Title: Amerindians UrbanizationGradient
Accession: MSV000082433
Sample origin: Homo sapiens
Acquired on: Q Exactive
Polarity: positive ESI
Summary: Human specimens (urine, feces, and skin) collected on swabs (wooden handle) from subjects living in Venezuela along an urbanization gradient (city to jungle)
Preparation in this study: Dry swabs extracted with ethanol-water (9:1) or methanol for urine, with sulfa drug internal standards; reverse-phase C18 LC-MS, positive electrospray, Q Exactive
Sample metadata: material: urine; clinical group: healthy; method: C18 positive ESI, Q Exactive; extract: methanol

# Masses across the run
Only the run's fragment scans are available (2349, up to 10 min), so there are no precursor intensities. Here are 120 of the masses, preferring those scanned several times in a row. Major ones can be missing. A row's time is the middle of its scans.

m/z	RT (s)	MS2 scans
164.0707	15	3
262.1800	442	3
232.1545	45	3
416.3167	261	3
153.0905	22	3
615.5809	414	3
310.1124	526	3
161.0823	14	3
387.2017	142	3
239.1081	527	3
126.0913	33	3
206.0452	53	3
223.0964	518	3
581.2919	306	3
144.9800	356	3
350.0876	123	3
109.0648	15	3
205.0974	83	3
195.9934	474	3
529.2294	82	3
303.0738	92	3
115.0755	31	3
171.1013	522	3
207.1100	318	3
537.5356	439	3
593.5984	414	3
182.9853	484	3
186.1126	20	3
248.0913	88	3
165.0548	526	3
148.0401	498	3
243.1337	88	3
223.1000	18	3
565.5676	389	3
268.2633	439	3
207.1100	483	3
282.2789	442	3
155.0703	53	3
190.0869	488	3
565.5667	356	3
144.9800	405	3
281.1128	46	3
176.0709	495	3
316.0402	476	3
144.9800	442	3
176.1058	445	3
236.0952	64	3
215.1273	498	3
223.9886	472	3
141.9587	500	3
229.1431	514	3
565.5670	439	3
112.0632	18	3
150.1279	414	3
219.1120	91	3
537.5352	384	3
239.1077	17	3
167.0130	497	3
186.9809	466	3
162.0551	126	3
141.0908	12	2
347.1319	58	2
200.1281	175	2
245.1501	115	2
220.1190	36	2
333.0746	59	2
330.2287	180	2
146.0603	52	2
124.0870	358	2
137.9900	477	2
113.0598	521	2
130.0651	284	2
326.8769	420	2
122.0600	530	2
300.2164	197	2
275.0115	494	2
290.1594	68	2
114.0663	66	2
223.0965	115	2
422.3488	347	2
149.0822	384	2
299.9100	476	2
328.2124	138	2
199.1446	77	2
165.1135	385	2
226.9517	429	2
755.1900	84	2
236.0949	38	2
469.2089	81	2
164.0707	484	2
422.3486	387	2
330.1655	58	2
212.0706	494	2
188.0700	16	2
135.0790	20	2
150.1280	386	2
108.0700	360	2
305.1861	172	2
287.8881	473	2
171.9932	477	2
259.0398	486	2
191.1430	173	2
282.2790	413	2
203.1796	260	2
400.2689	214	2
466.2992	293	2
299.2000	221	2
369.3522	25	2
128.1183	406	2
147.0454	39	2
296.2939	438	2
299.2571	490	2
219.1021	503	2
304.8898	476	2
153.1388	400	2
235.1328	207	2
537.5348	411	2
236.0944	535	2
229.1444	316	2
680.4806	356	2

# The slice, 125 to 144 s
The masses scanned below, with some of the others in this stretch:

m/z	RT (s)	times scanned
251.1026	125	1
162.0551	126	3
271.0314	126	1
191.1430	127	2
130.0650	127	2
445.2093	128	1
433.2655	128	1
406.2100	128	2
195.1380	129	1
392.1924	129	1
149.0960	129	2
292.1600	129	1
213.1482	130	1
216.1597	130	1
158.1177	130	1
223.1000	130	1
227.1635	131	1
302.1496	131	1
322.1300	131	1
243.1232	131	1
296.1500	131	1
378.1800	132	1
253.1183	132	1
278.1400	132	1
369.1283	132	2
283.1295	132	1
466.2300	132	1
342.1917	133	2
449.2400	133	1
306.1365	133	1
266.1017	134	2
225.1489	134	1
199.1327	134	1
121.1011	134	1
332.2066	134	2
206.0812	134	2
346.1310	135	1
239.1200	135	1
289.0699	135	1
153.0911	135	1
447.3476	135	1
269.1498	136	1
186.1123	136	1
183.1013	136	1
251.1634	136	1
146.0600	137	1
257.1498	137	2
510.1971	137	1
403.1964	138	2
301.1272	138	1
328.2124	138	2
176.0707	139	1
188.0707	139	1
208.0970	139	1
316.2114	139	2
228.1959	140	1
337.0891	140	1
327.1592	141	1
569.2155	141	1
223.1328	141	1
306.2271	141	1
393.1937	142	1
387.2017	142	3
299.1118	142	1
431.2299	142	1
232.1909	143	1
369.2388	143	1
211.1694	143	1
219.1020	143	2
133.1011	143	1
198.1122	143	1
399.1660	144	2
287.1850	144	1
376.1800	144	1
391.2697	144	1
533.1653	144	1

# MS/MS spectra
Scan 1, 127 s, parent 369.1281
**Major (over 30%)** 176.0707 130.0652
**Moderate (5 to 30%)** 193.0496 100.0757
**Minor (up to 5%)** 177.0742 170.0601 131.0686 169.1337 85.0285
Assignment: Likely formula C16H17NO8 ([M+NH4]+, ion C16H21N2O8+).
Assigned peaks: 100.0757 C5H10NO+; 130.0652 C9H8N+; 176.0707 C10H10NO2+; 193.0496 C10H9O4+
Structure candidates for C16H17NO8 [M+NH4]+, most likely first: O=C(O)Cc1cn(C2OC(C(=O)O)C(O)C(O)C2O)c2ccccc12 (in silico): 13%; Indolylacetylglucuronide, O=C(Cc1c[nH]c2ccccc12)OC1OC(C(=O)O)C(O)C(O)C1O: 5%; not listed: 82%

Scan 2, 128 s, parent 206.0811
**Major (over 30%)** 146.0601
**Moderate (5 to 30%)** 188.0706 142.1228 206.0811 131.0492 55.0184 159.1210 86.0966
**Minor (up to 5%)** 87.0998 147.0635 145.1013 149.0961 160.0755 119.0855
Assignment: Likely formula C11H11NO3 ([M+H]+, ion C11H12NO3+).
Assigned peaks: 55.0184 C3H3O+; 131.0492 C9H7O+ loss of C2H5NO2; 146.0601 C9H8NO+ loss of C2H4O2; 188.0706 C11H10NO2+ loss of H2O; 206.0811 precursor

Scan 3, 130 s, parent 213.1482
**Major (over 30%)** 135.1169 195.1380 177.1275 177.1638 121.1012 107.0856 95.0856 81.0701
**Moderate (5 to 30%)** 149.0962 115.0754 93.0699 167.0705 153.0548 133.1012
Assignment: Composition C12H21O3+; not identified further.
Assigned peaks: 81.0701 C6H9+; 93.0699 C7H9+; 95.0856 C7H11+; 107.0856 C8H11+; 115.0754 C6H11O2+ loss of C6H10O; 121.1012 C9H13+ loss of C3H8O3; 133.1012 C10H13+; 135.1169 C10H15+ loss of C2H6O3; 149.0962 C10H13O+; 177.1275 C12H17O+ loss of 2 H2O; 195.1380 C12H19O2+ loss of H2O

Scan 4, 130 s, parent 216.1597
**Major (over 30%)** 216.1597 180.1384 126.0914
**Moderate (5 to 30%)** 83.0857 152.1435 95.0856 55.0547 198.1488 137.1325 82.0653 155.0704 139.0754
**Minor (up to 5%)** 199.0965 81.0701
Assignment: Composition C11H22NO3+; not identified further.
Assigned peaks: 55.0547 C4H7+; 81.0701 C6H9+; 82.0653 C5H8N+; 83.0857 C6H11+; 95.0856 C7H11+; 126.0914 C7H12NO+ loss of C4H10O2; 137.1325 C10H17+ loss of CH5NO3; 139.0754 C8H11O2+; 152.1435 C10H18N+ loss of CH2O2 + H2O; 180.1384 C11H18NO+ loss of 2 H2O; 198.1488 C11H20NO2+ loss of H2O; 216.1597 precursor

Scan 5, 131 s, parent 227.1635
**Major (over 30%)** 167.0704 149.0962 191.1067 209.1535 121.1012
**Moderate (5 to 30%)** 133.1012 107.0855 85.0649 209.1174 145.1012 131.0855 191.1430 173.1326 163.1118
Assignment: Likely formula C13H22O3 ([M+H]+, ion C13H23O3+).
Assigned peaks: 85.0649 C5H9O+; 107.0855 C8H11+; 121.1012 C9H13+; 131.0855 C10H11+; 133.1012 C10H13+; 145.1012 C11H13+; 149.0962 C10H13O+; 163.1118 C11H15O+; 173.1326 C13H17+ loss of 3 H2O; 191.1430 C13H19O+ loss of 2 H2O; 209.1535 C13H21O2+ loss of H2O

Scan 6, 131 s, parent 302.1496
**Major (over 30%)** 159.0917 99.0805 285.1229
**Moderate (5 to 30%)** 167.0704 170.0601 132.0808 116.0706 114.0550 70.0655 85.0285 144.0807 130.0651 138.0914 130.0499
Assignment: [M+H]+ of C16H19N3O3; probably trp-pro, NC(Cc1c[nH]c2ccccc12)C(=O)N1CCCC1C(=O)O or a near isomer. Likely class: Carboxylic acids and derivatives.
Assigned peaks: 70.0655 C4H8N+; 85.0285 C4H5O2+; 99.0805 C6H11O+; 114.0550 C5H8NO2+; 116.0706 C5H10NO2+; 130.0499 C5H8NO3+; 130.0651 C9H8N+; 132.0808 C9H10N+; 138.0914 C8H12NO+; 144.0807 C10H10N+; 159.0917 C10H11N2+; 167.0704 C9H11O3+; 170.0601 C11H8NO+; 285.1229 C16H17N2O3+ loss of NH3

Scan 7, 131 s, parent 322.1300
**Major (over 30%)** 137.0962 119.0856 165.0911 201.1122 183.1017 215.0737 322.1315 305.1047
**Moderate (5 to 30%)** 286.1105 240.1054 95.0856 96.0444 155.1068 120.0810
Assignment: Likely formula C13H23NO6S ([M+H]+, ion C13H24NO6S+). Likely class: Carboxylic acids and derivatives.
Assigned peaks: 95.0856 C7H11+; 96.0444 C5H6NO+; 119.0856 C9H11+; 120.0810 C8H10N+; 137.0962 C9H13O+; 155.1068 C9H15O2+; 165.0911 C10H13O2+; 183.1017 C10H15O3+; 201.1122 C10H17O4+; 215.0737 C10H15O3S+; 240.1054 C12H18NO2S+; 286.1105 C13H20NO4S+ loss of 2 H2O; 305.1047 C13H21O6S+ loss of NH3; 322.1315 precursor
Structure candidates for C13H23NO6S [M+H]+, most likely first: NC(CSC(CCCCCCC(=O)O)CC(=O)O)C(=O)O (in silico): 13%; not listed: 87%

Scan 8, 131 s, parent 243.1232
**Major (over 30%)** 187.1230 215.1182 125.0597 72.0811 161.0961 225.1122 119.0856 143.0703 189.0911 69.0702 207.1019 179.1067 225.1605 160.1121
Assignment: Mass differences fit H2O to 225.1122, 2 H2O to 207.1019, 3 H2O to 189.0911, CH2O2 + H2O to 179.1067. Small ions: 160.1121 C11H14N+, 143.0703 C7H11O3+, 125.0597 C7H9O2+, 119.0856 C9H11+, 72.0811 C4H10N+, 69.0702 C5H9+.

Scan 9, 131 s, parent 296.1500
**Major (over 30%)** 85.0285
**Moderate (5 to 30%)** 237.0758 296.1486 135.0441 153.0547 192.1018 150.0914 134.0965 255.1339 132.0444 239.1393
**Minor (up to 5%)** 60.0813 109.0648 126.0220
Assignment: Composition C15H22NO5+; not identified further.
Assigned peaks: 60.0813 C3H10N+; 85.0285 C4H5O2+; 109.0648 C7H9O+; 132.0444 C8H6NO+; 134.0965 C9H12N+; 135.0441 C8H7O2+; 150.0914 C9H12NO+; 153.0547 C8H9O3+; 192.1018 C11H14NO2+; 237.0758 C12H13O5+ loss of C3H9N; 296.1486 precursor
Structure candidates for C15H21NO5 [M+H]+, most likely first: COc1ccc(C(=O)OC(CC(=O)[O-])C[N+](C)(C)C)cc1 (in silico): 10%; COc1cccc(C(=O)OC(CC(=O)[O-])C[N+](C)(C)C)c1 (in silico): 6%; not listed: 84%

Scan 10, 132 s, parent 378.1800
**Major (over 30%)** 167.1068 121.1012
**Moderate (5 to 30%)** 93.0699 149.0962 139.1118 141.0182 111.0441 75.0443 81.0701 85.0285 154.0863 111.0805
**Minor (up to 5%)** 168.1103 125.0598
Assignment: Small ions: 154.0863 C8H12NO2+, 149.0962 C10H13O+, 139.1118 C9H15O+, 121.1012 C9H13+, 111.0805 C7H11O+, 111.0441 C6H7O2+, 93.0699 C7H9+, 85.0285 C4H5O2+, 81.0701 C6H9+, 75.0443 C3H7O2+.

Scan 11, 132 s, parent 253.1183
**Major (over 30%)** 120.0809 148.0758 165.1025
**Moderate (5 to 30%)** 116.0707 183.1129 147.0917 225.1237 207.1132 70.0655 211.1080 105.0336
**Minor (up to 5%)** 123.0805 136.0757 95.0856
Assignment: Likely formula C12H16N2O4 ([M+H]+, ion C12H17N2O4+). Likely class: Carboxylic acids and derivatives.
Assigned peaks: 70.0655 C4H8N+; 95.0856 C7H11+; 105.0336 C7H5O+; 116.0707 C5H10NO2+; 120.0809 C8H10N+; 123.0805 C8H11O+; 136.0757 C8H10NO+; 147.0917 C9H11N2+; 148.0758 C9H10NO+; 165.1025 C9H13N2O+ loss of C3H4O3; 183.1129 C9H15N2O2+ loss of C3H2O2; 207.1132 C11H15N2O2+ loss of CH2O2; 211.1080 C10H15N2O3+ loss of C2H2O; 225.1237 C11H17N2O3+ loss of CO
Structure candidates for C12H16N2O4 [M+H]+, most likely first: CC(=O)NC(CCCn1cccc1C=O)C(=O)O (in silico): 17%; not listed: 83%

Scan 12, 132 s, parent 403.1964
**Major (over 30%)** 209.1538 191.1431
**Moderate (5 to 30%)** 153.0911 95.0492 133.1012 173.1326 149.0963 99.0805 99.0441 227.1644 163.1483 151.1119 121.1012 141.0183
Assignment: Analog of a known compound (CC(=O)CCC1=C(C)C(OC2OC(CO)C(O)C(O)C2O)C(O)CC1(C)C); mass difference +13.9793, +O -H2. So [M+H]+ of C19H30O9. Probably CH2 oxidized to a carbonyl; the site is not known. The link is tentative.
Assigned peaks: 95.0492 C6H7O+; 99.0805 C6H11O+; 121.1012 C9H13+; 133.1012 C10H13+; 141.0183 C6H5O4+; 149.0963 C10H13O+; 151.1119 C10H15O+; 153.0911 C9H13O2+; 163.1483 C12H19+; 173.1326 C13H17+; 191.1431 C13H19O+; 209.1538 C13H21O2+; 227.1644 C13H23O3+

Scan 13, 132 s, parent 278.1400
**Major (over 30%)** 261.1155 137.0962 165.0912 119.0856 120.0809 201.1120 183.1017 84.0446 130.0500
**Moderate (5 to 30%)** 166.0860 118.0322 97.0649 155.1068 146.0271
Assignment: Tentative composition C12H24NO4S+.
Assigned peaks: 84.0446 C4H6NO+; 97.0649 C6H9O+; 118.0322 C4H8NOS+; 119.0856 C9H11+; 120.0809 C8H10N+; 130.0500 C5H8NO3+; 137.0962 C9H13O+; 146.0271 C5H8NO2S+; 155.1068 C9H15O2+; 165.0912 C10H13O2+; 166.0860 C9H12NO2+; 183.1017 C10H15O3+; 201.1120 C10H17O4+ loss of C2H7NS; 261.1155 C12H21O4S+ loss of NH3

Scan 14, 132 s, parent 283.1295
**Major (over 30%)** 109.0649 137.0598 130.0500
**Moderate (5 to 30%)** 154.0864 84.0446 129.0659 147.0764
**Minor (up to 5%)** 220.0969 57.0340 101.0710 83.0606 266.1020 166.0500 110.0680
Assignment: Level 3: related to the [M+H]+ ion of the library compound, CC=CC=CC(=O)NC(CCC(N)=O)C(=O)O, with +C2H2O (+42.0106 Da). So [M+H]+ of C13H18N2O5. The scaffold is a hypothesis.
Assigned peaks: 57.0340 C3H5O+; 83.0606 C4H7N2+; 84.0446 C4H6NO+; 101.0710 C4H9N2O+; 109.0649 C7H9O+; 129.0659 C5H9N2O2+; 130.0500 C5H8NO3+; 137.0598 C8H9O2+; 147.0764 C5H11N2O3+; 154.0864 C8H12NO2+; 266.1020 C13H16NO5+ loss of NH3

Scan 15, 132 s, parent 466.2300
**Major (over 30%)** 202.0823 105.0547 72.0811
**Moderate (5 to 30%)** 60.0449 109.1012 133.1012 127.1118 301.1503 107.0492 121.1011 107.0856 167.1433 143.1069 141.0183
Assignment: Tentative composition C21H32N5O7+.
Assigned peaks: 60.0449 C2H6NO+; 72.0811 C4H10N+; 105.0547 C4H9O3+; 107.0492 C7H7O+; 107.0856 C8H11+; 109.1012 C8H13+; 121.1011 C9H13+; 127.1118 C8H15O+; 133.1012 C10H13+; 141.0183 C6H5O4+; 143.1069 C8H15O2+; 167.1433 C11H19O+; 202.0823 C7H12N3O4+; 301.1503 C12H21N4O5+
Structure candidates for C21H31N5O7 [M+H]+, most likely first: CC(C)C(N)C(=O)NC(CO)C(=O)NC(CC(N)=O)C(=O)NC(Cc1ccccc1)C(=O)O: 31%; CC(C)C(NC(=O)C(CC(N)=O)NC(=O)C(N)CO)C(=O)NC(Cc1ccccc1)C(=O)O (in silico): 4%; not listed: 65%

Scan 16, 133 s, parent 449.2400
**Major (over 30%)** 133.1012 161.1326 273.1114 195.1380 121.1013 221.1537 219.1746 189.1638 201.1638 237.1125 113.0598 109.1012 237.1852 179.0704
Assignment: Tentative composition C22H33N4O6+. The call may need more than this one scan.
Assigned peaks: 109.1012 C8H13+; 113.0598 C6H9O2+; 121.1013 C9H13+; 133.1012 C10H13+; 161.1326 C12H17+; 179.0704 C10H11O3+; 189.1638 C14H21+; 195.1380 C12H19O2+; 201.1638 C15H21+; 219.1746 C15H23O+; 221.1537 C14H21O2+; 237.1852 C15H25O2+; 273.1114 C16H17O4+

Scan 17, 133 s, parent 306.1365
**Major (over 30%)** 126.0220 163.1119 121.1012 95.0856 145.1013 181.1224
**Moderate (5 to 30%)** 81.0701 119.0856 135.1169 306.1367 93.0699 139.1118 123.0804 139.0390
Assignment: Likely formula C13H23NO5S ([M+H]+, ion C13H24NO5S+).
Assigned peaks: 81.0701 C6H9+; 93.0699 C7H9+; 95.0856 C7H11+; 119.0856 C9H11+; 121.1012 C9H13+; 123.0804 C8H11O+; 126.0220 C2H8NO3S+; 135.1169 C10H15+; 139.0390 C7H7O3+; 139.1118 C9H15O+; 145.1013 C11H13+; 163.1119 C11H15O+; 181.1224 C11H17O2+; 306.1367 precursor

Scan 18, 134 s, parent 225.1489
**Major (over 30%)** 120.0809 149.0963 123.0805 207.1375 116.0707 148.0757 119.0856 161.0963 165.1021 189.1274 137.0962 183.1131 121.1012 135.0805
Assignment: Mass differences fit H2O to 207.1375, 2 H2O to 189.1274. Small ions: 149.0963 C10H13O+, 137.0962 C9H13O+, 135.0805 C9H11O+, 123.0805 C8H11O+, 121.1012 C9H13+, 119.0856 C9H11+.

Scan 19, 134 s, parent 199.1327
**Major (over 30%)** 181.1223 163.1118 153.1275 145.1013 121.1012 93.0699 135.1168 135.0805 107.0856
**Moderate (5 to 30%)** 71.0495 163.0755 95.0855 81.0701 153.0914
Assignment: Likely formula C11H18O3 ([M+H]+, ion C11H19O3+).
Assigned peaks: 71.0495 C4H7O+; 81.0701 C6H9+; 93.0699 C7H9+; 95.0855 C7H11+; 107.0856 C8H11+ loss of C3H8O3; 121.1012 C9H13+ loss of C2H6O3; 135.0805 C9H11O+; 135.1168 C10H15+ loss of CH2O2 + H2O; 145.1013 C11H13+ loss of 3 H2O; 153.0914 C9H13O2+ loss of C2H6O; 153.1275 C10H17O+ loss of CH2O2; 163.1118 C11H15O+ loss of 2 H2O; 181.1223 C11H17O2+ loss of H2O

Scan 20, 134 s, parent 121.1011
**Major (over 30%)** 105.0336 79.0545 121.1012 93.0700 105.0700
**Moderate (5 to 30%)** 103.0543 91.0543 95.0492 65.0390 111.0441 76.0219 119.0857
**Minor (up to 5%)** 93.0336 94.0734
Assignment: Composition C9H13+; not identified further.
Assigned peaks: 65.0390 C5H5+ loss of C4H8; 79.0545 C6H7+ loss of C3H6; 91.0543 C7H7+ loss of C2H6; 93.0700 C7H9+ loss of C2H4; 105.0700 C8H9+ loss of CH4; 121.1012 precursor

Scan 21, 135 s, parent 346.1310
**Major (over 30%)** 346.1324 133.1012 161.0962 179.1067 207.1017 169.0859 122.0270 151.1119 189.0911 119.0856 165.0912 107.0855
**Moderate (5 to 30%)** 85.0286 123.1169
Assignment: Composition C15H24NO6S+; not identified further.
Assigned peaks: 85.0286 C4H5O2+; 107.0855 C8H11+; 119.0856 C9H11+; 122.0270 C3H8NO2S+; 123.1169 C9H15+; 133.1012 C10H13+; 151.1119 C10H15O+; 161.0962 C11H13O+; 165.0912 C10H13O2+; 169.0859 C9H13O3+; 179.1067 C11H15O2+; 189.0911 C12H13O2+; 207.1017 C12H15O3+; 346.1324 precursor

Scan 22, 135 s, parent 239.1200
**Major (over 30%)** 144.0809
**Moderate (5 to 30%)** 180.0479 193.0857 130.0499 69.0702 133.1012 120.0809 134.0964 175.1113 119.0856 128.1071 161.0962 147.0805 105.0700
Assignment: Small ions: 134.0964 C9H12N+, 133.1012 C10H13+, 128.1071 C7H14NO+, 120.0809 C8H10N+, 119.0856 C9H11+, 105.0700 C8H9+, 69.0702 C5H9+.

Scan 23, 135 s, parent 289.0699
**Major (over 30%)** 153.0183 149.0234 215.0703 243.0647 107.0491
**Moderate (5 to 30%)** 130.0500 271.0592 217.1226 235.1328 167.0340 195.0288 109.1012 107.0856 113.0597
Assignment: Tentative: Dihydrokaempferol (C15H12O6, [M+H]+), O=C1c2c(O)cc(O)cc2OC(c2ccc(O)cc2)C1O, or a close isomer. Class: Phenylpropanoids and polyketides > Flavonoids.
Assigned peaks: 107.0491 C7H7O+; 149.0234 C8H5O3+; 153.0183 C7H5O4+; 167.0340 C8H7O4+; 195.0288 C9H7O5+ loss of C6H6O; 215.0703 C13H11O3+ loss of C2H2O3; 243.0647 C14H11O4+ loss of CH2O2; 271.0592 C15H11O5+ loss of H2O

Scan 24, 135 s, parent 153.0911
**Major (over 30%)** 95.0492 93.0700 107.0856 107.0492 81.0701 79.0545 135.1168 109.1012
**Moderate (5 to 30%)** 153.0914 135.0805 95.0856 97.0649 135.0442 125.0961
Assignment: Composition C9H13O2+; not identified further.
Assigned peaks: 79.0545 C6H7+ loss of C3H6O2; 81.0701 C6H9+ loss of C3H4O2; 93.0700 C7H9+ loss of C2H4O2; 95.0492 C6H7O+ loss of C3H6O; 95.0856 C7H11+ loss of C2H2O2; 97.0649 C6H9O+ loss of C3H4O; 107.0492 C7H7O+ loss of C2H6O; 107.0856 C8H11+ loss of CH2O2; 109.1012 C8H13+ loss of CO2; 125.0961 C8H13O+ loss of CO; 135.0805 C9H11O+ loss of H2O; 153.0914 precursor

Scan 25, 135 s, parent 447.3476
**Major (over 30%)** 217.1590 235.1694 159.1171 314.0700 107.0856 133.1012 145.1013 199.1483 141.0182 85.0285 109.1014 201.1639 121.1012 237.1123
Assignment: Tentative composition C28H47O4+. A better scan would help confirm this.
Assigned peaks: 85.0285 C4H5O2+; 107.0856 C8H11+; 109.1014 C8H13+; 121.1012 C9H13+; 133.1012 C10H13+; 141.0182 C6H5O4+; 145.1013 C11H13+; 159.1171 C12H15+; 199.1483 C15H19+; 201.1639 C15H21+; 217.1590 C15H21O+; 235.1694 C15H23O2+; 237.1123 C13H17O4+

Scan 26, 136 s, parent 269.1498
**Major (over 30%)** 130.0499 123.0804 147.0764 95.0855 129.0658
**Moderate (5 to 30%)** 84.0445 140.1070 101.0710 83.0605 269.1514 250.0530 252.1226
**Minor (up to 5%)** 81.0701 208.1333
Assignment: Likely formula C13H20N2O4 ([M+H]+, ion C13H21N2O4+). Likely class: Carboxylic acids and derivatives.
Assigned peaks: 81.0701 C6H9+; 83.0605 C4H7N2+; 84.0445 C4H6NO+; 95.0855 C7H11+; 101.0710 C4H9N2O+; 123.0804 C8H11O+; 129.0658 C5H9N2O2+; 130.0499 C5H8NO3+; 140.1070 C8H14NO+; 147.0764 C5H11N2O3+; 208.1333 C12H18NO2+ loss of CH3NO2; 252.1226 C13H18NO4+ loss of NH3; 269.1514 precursor

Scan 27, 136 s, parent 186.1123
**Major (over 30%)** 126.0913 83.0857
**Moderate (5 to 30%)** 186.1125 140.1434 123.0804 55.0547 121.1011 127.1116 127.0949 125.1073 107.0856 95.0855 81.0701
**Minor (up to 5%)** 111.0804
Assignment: Composition C9H16NO3+; not identified further.
Assigned peaks: 55.0547 C4H7+; 81.0701 C6H9+; 83.0857 C6H11+; 95.0855 C7H11+ loss of C2H5NO3; 107.0856 C8H11+ loss of CH5NO3; 111.0804 C7H11O+ loss of C2H5NO2; 123.0804 C8H11O+ loss of CH5NO2; 126.0913 C7H12NO+ loss of C2H4O2; 127.1116 C8H15O+ loss of CHNO2; 186.1125 precursor

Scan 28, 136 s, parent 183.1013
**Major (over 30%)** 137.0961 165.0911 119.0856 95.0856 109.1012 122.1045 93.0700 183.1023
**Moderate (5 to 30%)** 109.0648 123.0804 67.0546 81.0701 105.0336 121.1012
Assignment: Composition C10H15O3+; not identified further. A better scan would help confirm this.
Assigned peaks: 67.0546 C5H7+; 81.0701 C6H9+; 93.0700 C7H9+ loss of C3H6O3; 95.0856 C7H11+ loss of C3H4O3; 105.0336 C7H5O+; 109.0648 C7H9O+ loss of C3H6O2; 109.1012 C8H13+ loss of C2H2O3; 119.0856 C9H11+ loss of CH2O2 + H2O; 121.1012 C9H13+ loss of CH2O3; 123.0804 C8H11O+ loss of C2H4O2; 137.0961 C9H13O+ loss of CH2O2; 165.0911 C10H13O2+ loss of H2O; 183.1023 precursor

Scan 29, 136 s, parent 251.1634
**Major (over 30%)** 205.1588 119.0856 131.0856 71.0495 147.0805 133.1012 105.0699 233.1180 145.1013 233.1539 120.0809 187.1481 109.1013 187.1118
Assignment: Formula only (level 4): ion C15H23O3+; adduct uncertain.
Assigned peaks: 71.0495 C4H7O+; 105.0699 C8H9+; 109.1013 C8H13+; 119.0856 C9H11+; 131.0856 C10H11+; 133.1012 C10H13+; 145.1013 C11H13+; 147.0805 C10H11O+; 187.1118 C13H15O+; 187.1481 C14H19+ loss of CH2O2 + H2O; 205.1588 C14H21O+ loss of CH2O2; 233.1539 C15H21O2+ loss of H2O

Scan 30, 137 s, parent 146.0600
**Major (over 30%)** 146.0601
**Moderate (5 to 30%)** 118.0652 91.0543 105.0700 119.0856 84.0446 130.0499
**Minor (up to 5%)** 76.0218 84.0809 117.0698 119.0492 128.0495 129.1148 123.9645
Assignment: Composition C9H8NO+; not identified further. Possibly formed in the source.

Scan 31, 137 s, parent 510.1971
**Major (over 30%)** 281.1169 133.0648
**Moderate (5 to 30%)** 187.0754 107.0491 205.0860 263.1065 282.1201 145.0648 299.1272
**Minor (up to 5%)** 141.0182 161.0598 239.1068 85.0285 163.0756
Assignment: Likely formula C24H28O11 ([M+NH4]+, ion C24H32NO11+). Likely class: Lignan glycosides.
Assigned peaks: 107.0491 C7H7O+; 133.0648 C9H9O+; 145.0648 C10H9O+; 187.0754 C12H11O2+; 205.0860 C12H13O3+; 263.1065 C18H15O2+; 281.1169 C18H17O3+; 299.1272 C18H19O4+

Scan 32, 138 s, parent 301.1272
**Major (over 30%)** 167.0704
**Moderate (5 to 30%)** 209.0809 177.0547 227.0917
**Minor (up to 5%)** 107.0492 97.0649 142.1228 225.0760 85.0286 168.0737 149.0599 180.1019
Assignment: Tentative composition C14H21O7+.
Assigned peaks: 107.0492 C7H7O+; 167.0704 C9H11O3+; 209.0809 C11H13O4+ loss of C3H8O3; 227.0917 C11H15O5+ loss of C3H6O2
Structure candidates for C14H20O7 [M+H]+, most likely first: COc1cc(CCC(=O)OCC(O)CO)cc(OC)c1O (in silico): 11%; not listed: 89%

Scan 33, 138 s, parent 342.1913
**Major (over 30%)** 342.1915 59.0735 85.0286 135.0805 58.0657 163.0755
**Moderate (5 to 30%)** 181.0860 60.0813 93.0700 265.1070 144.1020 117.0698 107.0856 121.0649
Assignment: Lipid: CAR 10:3;O2 (C17H27NO6, [M+H]+).
Assigned peaks: 58.0657 C3H8N+; 60.0813 C3H10N+; 85.0286 C4H5O2+; 93.0700 C7H9+; 107.0856 C8H11+; 117.0698 C9H9+; 121.0649 C8H9O+; 135.0805 C9H11O+; 144.1020 C7H14NO2+; 163.0755 C10H11O2+; 181.0860 C10H13O3+; 265.1070 C14H17O5+; 342.1915 precursor

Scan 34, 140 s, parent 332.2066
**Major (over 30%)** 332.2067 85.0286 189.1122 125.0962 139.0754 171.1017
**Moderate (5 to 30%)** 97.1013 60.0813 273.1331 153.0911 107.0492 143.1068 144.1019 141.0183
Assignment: [M+H]+ of CAR 9:1;O2, C16H29NO6 (rule-based lipid annotation).
Assigned peaks: 60.0813 C3H10N+; 85.0286 C4H5O2+; 97.1013 C7H13+; 107.0492 C7H7O+; 125.0962 C8H13O+; 139.0754 C8H11O2+; 141.0183 C6H5O4+; 143.1068 C8H15O2+; 144.1019 C7H14NO2+; 153.0911 C9H13O2+; 171.1017 C9H15O3+; 189.1122 C9H17O4+; 273.1331 C13H21O6+ loss of C3H9N; 332.2067 precursor

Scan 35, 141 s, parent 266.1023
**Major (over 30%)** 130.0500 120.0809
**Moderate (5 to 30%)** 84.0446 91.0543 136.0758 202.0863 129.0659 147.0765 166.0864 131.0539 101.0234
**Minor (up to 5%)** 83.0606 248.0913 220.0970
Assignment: Likely formula C13H15NO5 ([M+H]+, ion C13H16NO5+). Likely class: Carboxylic acids and derivatives. A better scan would help confirm this.
Assigned peaks: 84.0446 C4H6NO+; 91.0543 C7H7+; 101.0234 C4H5O3+; 120.0809 C8H10N+; 130.0500 C5H8NO3+; 136.0758 C8H10NO+; 166.0864 C9H12NO2+; 202.0863 C12H12NO2+ loss of CH2O2 + H2O; 220.0970 C12H14NO3+ loss of CH2O2; 248.0913 C13H14NO4+ loss of H2O
Structure candidates for C13H15NO5 [M+H]+, most likely first: N-succinyl-phenylalanine, O=C(O)CCC(=O)NC(Cc1ccccc1)C(=O)O: 38%; not listed: 62%

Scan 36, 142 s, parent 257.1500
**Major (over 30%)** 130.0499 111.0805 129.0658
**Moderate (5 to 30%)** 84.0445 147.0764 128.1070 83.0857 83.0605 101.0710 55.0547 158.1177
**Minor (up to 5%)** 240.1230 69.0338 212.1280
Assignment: Likely formula C12H20N2O4 ([M+H]+, ion C12H21N2O4+). Likely class: Carboxylic acids and derivatives.
Assigned peaks: 55.0547 C4H7+; 83.0605 C4H7N2+; 83.0857 C6H11+; 84.0445 C4H6NO+; 101.0710 C4H9N2O+; 111.0805 C7H11O+; 128.1070 C7H14NO+; 129.0658 C5H9N2O2+; 130.0499 C5H8NO3+; 147.0764 C5H11N2O3+; 158.1177 C8H16NO2+ loss of C4H5NO2
Structure candidates for C12H20N2O4 [M+H]+, most likely first: N(2)-[(2E)-3-methylhex-2-enoyl]-glutamine, CCCC(C)=CC(=O)NC(CCC(N)=O)C(=O)O: 17%; 5-amino-2-(hept-2-enoylamino)-5-oxopentanoic acid, CCCCC=CC(=O)NC(CCC(N)=O)C(=O)O (in silico): 6%; not listed: 77%

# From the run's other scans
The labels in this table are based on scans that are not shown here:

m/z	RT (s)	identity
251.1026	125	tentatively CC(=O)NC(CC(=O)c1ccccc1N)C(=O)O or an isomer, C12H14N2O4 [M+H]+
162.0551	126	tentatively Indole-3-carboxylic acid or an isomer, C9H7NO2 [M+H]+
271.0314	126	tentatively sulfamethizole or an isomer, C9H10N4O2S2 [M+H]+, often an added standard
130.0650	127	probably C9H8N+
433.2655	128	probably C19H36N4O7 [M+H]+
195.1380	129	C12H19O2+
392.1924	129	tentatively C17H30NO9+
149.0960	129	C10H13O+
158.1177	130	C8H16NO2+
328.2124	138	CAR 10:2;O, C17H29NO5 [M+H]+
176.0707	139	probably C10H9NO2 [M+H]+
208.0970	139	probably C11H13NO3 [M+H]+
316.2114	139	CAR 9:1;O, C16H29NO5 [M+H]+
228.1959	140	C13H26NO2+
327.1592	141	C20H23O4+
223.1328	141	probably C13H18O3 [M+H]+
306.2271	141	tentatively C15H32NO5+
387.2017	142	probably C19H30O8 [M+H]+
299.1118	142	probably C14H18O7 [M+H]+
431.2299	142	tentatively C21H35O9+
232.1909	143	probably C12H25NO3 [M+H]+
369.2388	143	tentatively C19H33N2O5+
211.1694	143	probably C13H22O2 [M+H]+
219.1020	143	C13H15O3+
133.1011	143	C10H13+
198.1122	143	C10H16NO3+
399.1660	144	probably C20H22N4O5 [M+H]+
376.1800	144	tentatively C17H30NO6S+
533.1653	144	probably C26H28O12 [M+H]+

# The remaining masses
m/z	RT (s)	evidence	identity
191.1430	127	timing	probably [M+H-2H2O]+ of the molecule that gives 227.1635 (C13H22O3)
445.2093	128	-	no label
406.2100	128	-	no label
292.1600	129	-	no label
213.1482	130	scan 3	C12H21O3+
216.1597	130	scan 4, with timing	probably [M+NH4]+ of the molecule that gives 199.1327 (C11H18O3)
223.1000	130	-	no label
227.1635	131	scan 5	probably C13H22O3 [M+H]+
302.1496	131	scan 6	likely trp-pro or an isomer, C16H19N3O3 [M+H]+
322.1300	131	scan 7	probably C13H23NO6S [M+H]+
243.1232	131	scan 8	no label
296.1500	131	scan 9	C15H22NO5+
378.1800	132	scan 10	no label
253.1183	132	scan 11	probably C12H16N2O4 [M+H]+
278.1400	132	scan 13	tentatively C12H24NO4S+
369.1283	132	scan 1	probably C16H17NO8 [M+NH4]+
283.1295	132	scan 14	probably C13H18N2O5 [M+H]+
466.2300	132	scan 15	tentatively C21H32N5O7+
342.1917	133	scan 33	CAR 10:3;O2, C17H27NO6 [M+H]+
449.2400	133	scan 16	tentatively C22H33N4O6+
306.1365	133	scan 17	probably C13H23NO5S [M+H]+
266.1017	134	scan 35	probably C13H15NO5 [M+H]+
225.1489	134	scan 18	no label
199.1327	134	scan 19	probably C11H18O3 [M+H]+
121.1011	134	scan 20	C9H13+
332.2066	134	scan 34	CAR 9:1;O2, C16H29NO6 [M+H]+
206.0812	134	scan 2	probably C11H11NO3 [M+H]+
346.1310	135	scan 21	C15H24NO6S+
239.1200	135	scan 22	no label
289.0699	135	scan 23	tentatively Dihydrokaempferol or an isomer, C15H12O6 [M+H]+
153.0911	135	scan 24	C9H13O2+
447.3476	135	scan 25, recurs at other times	tentatively C28H47O4+ (perhaps background, or a peak's tail)
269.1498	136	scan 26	probably C13H20N2O4 [M+H]+
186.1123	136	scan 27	C9H16NO3+
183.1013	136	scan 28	probably C10H15O3+
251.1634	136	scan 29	C15H23O3+
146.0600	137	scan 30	probably C9H8NO+
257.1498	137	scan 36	probably C12H20N2O4 [M+H]+
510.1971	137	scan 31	probably C24H28O11 [M+NH4]+
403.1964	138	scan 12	probably C19H30O9 [M+H]+
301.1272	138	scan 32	tentatively C14H21O7+
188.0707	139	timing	probably [M+H-H2O]+ of the molecule that gives 206.0812 (C11H11NO3)
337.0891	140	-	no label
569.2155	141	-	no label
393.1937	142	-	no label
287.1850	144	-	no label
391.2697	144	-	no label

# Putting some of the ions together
- At 131 s, 2 masses probably come from one molecule, C13H22O3: 227.1635 [M+H]+ and 191.1430 [M+H-2H2O]+.
- At 134 s, 2 masses probably come from one molecule, C11H18O3: 199.1327 [M+H]+ and 216.1597 [M+NH4]+.
- At 134 s, 2 masses probably come from one molecule, C11H11NO3: 206.0812 [M+H]+ and 188.0707 [M+H-H2O]+.